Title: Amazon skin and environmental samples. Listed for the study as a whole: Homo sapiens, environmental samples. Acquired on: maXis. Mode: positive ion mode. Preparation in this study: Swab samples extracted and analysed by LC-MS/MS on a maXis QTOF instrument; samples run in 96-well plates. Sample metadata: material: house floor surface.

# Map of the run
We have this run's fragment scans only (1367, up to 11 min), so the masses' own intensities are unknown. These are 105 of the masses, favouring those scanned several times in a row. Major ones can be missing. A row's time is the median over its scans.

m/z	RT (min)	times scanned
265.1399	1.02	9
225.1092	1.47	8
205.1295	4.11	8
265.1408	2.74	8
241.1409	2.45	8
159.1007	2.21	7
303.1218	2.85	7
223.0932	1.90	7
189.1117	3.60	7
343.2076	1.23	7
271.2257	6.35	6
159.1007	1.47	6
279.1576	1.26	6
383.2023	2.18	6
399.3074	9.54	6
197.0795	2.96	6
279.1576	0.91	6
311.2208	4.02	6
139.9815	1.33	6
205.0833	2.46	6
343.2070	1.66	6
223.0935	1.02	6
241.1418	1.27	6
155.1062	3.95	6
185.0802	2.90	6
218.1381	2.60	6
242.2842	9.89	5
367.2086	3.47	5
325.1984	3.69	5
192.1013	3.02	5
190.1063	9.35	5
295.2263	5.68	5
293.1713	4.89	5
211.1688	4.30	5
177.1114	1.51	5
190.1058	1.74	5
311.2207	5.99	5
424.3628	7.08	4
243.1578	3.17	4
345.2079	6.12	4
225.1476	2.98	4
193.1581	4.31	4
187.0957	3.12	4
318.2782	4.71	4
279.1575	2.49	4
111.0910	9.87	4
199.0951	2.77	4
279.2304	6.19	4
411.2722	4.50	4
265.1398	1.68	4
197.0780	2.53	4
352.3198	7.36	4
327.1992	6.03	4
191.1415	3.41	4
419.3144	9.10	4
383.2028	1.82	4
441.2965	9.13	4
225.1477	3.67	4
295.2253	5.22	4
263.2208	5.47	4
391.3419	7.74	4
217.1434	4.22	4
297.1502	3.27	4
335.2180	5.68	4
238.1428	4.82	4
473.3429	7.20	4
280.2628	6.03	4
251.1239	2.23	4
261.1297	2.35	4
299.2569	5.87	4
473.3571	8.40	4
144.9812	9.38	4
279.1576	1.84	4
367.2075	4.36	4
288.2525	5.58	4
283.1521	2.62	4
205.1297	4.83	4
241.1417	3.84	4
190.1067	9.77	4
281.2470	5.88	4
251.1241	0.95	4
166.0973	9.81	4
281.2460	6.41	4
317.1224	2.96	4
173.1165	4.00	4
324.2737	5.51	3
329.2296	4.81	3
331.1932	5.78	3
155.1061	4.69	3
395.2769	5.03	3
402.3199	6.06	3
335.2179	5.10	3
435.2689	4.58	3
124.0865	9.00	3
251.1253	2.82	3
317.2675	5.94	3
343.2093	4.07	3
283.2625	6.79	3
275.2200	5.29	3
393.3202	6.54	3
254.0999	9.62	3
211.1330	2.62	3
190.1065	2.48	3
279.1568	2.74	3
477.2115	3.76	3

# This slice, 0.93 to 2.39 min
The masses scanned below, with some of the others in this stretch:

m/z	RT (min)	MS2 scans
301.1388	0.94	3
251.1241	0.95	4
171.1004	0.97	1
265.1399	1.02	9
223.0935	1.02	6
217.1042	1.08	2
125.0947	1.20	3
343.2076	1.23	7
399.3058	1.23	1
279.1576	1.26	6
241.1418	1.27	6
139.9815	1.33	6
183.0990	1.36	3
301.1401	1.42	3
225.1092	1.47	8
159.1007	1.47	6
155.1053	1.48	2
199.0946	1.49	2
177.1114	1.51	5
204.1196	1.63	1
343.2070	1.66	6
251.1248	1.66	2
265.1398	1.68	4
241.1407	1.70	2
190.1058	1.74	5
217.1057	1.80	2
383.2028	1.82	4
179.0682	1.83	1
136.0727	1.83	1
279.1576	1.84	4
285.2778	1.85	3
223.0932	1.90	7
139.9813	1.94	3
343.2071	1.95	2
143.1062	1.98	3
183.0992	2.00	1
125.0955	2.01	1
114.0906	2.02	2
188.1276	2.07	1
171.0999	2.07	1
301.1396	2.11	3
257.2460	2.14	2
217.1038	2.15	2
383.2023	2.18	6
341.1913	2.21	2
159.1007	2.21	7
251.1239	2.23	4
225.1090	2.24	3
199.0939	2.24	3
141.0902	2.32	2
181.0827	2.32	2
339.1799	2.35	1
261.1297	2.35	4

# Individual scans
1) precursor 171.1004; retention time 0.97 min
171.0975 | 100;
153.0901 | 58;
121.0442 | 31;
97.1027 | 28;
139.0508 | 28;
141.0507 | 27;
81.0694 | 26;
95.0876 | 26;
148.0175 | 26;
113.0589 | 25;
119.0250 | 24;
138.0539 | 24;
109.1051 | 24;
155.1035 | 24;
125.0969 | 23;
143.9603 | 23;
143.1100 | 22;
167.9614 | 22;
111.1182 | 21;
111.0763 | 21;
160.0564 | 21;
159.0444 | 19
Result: Mass differences fit H2O to 153.0901. Low-mass fragments fit 125.0969 C8H13O+, 81.0694 C6H9+.

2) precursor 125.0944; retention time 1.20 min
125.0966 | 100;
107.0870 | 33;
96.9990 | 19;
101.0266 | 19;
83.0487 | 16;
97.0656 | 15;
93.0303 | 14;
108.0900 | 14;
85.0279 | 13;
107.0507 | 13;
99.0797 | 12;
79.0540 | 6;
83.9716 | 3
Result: Low-mass fragments fit 79.0540 C6H7+.

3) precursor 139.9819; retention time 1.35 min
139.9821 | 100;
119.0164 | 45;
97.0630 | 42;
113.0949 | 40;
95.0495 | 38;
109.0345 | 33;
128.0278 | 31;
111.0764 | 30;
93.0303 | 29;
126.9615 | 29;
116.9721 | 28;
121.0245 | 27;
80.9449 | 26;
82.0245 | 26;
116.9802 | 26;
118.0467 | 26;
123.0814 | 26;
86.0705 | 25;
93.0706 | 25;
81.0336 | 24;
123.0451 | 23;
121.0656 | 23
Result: No annotation.

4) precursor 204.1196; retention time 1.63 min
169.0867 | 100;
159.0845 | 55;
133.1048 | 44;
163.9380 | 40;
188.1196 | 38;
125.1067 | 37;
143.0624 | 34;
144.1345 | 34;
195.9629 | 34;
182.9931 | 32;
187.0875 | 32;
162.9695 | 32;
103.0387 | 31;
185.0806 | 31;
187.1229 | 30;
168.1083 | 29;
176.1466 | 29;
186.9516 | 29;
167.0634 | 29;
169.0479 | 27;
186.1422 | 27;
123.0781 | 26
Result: Low-mass fragments fit 125.1067 C7H13N2+.

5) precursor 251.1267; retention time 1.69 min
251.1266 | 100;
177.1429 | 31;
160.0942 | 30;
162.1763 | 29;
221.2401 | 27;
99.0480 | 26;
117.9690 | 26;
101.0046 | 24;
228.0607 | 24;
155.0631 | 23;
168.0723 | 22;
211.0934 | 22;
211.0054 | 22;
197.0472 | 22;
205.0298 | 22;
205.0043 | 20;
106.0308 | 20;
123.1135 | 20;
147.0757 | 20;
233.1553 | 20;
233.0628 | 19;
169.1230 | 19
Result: Tentative composition C12H20NaO4+. A better scan would help confirm this. Some main peaks are unassigned, so the spectrum may be mixed.

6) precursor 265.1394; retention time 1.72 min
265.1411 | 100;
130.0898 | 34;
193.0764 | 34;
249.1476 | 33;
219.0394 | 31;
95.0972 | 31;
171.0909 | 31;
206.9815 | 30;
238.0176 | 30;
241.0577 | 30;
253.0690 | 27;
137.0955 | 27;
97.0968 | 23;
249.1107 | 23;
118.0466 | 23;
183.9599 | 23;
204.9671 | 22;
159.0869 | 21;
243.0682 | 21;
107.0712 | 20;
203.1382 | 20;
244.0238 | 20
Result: Low-mass fragments fit 107.0712 C4H11O3+.

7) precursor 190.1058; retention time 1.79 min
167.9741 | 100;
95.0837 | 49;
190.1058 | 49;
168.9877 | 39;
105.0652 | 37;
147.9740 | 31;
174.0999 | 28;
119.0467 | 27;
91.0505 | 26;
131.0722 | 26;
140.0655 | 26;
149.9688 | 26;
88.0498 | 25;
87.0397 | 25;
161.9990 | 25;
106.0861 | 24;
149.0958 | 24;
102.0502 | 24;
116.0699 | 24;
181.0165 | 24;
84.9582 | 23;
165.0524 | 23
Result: Low-mass fragments fit 116.0699 C5H10NO2+, 106.0861 C4H12NO2+.

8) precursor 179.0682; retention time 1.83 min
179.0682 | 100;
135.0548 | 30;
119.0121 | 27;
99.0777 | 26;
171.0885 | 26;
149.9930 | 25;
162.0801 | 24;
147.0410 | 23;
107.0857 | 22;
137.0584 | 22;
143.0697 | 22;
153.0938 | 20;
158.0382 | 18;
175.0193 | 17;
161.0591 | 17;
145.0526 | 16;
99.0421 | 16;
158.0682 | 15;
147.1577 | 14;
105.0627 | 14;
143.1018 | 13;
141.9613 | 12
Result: Ion formula C8H12NaO3+; adduct and structure open. Another ion of the same compound would help confirm this.

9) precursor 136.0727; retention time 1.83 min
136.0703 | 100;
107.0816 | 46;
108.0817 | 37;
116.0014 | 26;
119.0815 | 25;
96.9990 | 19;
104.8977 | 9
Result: Not annotated.

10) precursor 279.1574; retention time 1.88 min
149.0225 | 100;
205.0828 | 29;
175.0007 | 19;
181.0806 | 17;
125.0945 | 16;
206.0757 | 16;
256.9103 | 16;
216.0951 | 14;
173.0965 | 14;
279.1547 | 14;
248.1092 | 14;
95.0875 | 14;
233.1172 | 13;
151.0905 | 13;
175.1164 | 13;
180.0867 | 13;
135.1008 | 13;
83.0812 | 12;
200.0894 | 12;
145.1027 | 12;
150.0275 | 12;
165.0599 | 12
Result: Tentative composition C14H24NaO4+. Some main peaks are unassigned, so the spectrum may be mixed.

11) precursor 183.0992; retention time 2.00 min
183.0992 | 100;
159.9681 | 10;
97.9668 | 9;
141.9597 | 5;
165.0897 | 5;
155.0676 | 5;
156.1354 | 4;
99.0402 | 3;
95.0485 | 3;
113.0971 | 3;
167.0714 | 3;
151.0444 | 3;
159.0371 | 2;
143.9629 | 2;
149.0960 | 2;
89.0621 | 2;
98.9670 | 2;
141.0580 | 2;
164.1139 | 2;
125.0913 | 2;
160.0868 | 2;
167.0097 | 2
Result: Tentative composition C6H11N6O+. A better scan would help confirm this.

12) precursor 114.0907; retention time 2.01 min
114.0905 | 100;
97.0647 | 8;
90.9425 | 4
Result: Ion formula C6H12NO+; adduct and structure open. A better scan would help confirm this. Estimated probability 0.97.
Peak assignments: 97.0647 = C6H9O+; 114.0905 = precursor

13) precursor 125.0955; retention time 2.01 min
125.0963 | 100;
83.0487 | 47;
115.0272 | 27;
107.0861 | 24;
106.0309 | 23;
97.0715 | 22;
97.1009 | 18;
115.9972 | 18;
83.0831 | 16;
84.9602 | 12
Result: Tentative composition C8H13O+.

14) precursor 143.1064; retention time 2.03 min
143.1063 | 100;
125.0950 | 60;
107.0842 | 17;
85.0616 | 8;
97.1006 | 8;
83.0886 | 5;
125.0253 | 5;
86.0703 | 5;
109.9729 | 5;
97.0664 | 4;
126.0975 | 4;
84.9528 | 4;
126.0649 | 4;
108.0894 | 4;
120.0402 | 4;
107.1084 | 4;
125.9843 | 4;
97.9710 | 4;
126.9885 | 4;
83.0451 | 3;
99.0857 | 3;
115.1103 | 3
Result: Ion formula C8H15O2+; adduct and structure open. A better scan would help confirm this.

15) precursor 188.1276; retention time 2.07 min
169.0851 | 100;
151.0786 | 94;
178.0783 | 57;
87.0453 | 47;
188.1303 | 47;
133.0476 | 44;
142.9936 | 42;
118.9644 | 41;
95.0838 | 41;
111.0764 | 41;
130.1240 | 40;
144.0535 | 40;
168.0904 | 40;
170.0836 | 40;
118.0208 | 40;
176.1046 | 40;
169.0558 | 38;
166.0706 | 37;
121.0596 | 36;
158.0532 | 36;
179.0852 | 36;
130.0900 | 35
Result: Ion formula C9H18NO3+; adduct and structure open. A better scan would help confirm this. Some main peaks are unassigned, so the spectrum may be mixed.

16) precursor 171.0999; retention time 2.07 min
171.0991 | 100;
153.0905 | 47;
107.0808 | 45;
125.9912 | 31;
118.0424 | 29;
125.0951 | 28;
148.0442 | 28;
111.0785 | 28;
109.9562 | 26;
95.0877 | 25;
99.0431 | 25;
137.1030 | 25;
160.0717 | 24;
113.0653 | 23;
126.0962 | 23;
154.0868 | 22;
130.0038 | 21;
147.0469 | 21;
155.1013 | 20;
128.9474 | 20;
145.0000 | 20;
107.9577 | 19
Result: Mass differences fit CH2O2 to 125.0951, C2H4O2 to 111.0785.

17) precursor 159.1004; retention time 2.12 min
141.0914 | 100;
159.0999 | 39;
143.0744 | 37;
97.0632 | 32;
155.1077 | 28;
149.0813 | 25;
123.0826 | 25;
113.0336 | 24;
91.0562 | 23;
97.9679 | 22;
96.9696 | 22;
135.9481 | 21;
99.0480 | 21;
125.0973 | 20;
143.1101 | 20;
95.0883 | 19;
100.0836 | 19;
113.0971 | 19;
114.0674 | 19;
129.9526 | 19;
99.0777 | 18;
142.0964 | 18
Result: Low-mass fragments fit 141.0914 C8H13O2+.

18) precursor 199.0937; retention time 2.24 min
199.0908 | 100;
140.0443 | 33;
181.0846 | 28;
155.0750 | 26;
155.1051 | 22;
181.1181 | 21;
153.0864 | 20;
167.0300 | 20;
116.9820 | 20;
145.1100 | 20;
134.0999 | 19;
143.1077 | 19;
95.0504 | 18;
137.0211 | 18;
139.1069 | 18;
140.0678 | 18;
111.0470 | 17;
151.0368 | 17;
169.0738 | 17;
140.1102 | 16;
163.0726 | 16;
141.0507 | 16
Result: Mass differences fit 2 H2O to 163.0726. Low-mass fragments fit 143.1077 C8H15O2+.

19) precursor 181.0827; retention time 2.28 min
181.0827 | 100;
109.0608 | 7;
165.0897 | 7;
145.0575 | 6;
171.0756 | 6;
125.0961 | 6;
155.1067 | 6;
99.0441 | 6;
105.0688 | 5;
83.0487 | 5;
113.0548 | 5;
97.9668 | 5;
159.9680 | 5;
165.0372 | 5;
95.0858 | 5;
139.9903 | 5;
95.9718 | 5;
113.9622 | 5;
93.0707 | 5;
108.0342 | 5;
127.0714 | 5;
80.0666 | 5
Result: Tentative composition C8H14NaO3+. Another ion of the same compound would help confirm this.

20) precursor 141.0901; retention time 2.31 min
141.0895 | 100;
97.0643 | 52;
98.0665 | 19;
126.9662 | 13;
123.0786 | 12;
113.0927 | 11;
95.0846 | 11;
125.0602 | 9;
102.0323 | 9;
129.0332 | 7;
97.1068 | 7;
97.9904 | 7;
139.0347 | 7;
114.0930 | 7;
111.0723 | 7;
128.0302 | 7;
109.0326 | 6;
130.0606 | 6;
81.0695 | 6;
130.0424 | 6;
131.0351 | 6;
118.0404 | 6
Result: Mass differences fit H2O to 123.0786, CH2O2 to 95.0846, C2H4O2 to 81.0695. Low-mass fragments fit 125.0602 C7H9O2+, 81.0695 C6H9+.

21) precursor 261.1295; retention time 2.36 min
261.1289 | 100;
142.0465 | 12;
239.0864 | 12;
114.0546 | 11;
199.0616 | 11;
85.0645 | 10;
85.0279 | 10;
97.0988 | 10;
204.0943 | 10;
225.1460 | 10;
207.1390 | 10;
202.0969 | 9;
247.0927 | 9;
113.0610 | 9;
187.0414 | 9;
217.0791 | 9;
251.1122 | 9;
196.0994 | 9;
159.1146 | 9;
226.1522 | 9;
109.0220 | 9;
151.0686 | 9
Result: Tentative composition C10H22NaO6+. Another ion of the same compound would help confirm this.

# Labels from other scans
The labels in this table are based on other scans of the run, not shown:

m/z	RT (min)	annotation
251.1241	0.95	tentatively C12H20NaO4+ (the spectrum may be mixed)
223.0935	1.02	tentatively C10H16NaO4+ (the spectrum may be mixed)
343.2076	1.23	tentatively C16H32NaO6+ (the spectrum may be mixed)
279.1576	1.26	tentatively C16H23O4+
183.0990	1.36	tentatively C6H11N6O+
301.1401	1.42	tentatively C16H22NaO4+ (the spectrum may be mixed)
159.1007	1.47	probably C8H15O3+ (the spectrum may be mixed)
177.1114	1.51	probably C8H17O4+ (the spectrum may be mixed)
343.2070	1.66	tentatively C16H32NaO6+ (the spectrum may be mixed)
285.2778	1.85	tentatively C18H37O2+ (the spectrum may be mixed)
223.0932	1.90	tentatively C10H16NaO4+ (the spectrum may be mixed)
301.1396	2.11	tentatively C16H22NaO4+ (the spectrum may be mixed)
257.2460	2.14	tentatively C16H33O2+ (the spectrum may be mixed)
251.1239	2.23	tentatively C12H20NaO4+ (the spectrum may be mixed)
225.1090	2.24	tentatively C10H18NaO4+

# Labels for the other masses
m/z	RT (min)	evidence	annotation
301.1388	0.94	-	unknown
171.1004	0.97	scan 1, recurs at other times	unknown (perhaps background, or a peak's tail)
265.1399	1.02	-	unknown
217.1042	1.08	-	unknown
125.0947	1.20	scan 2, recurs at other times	unknown (perhaps background, or a peak's tail)
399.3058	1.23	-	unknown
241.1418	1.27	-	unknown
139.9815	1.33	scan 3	unknown
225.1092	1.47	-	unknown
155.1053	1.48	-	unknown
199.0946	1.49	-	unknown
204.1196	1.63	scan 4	unknown
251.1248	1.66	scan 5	tentatively C12H20NaO4+ (the spectrum may be mixed)
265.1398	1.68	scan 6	unknown
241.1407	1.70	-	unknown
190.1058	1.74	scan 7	unknown
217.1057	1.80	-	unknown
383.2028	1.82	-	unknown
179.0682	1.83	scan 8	probably C8H12NaO3+
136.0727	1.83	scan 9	unknown
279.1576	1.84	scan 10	tentatively C14H24NaO4+ (the spectrum may be mixed)
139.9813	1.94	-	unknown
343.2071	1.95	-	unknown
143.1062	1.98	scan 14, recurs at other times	probably C8H15O2+ (perhaps background, or a peak's tail)
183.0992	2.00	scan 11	tentatively C6H11N6O+
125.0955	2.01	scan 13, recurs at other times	tentatively C8H13O+ (perhaps background, or a peak's tail)
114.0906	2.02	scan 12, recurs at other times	probably C6H12NO+ (perhaps background, or a peak's tail)
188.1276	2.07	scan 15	probably C9H18NO3+ (the spectrum may be mixed)
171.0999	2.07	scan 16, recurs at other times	unknown (perhaps background, or a peak's tail)
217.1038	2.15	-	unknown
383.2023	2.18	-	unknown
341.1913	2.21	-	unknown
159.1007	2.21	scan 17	unknown
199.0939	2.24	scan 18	unknown
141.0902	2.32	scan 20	unknown
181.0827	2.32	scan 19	tentatively C8H14NaO3+
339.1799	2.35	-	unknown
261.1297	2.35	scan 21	tentatively C10H22NaO6+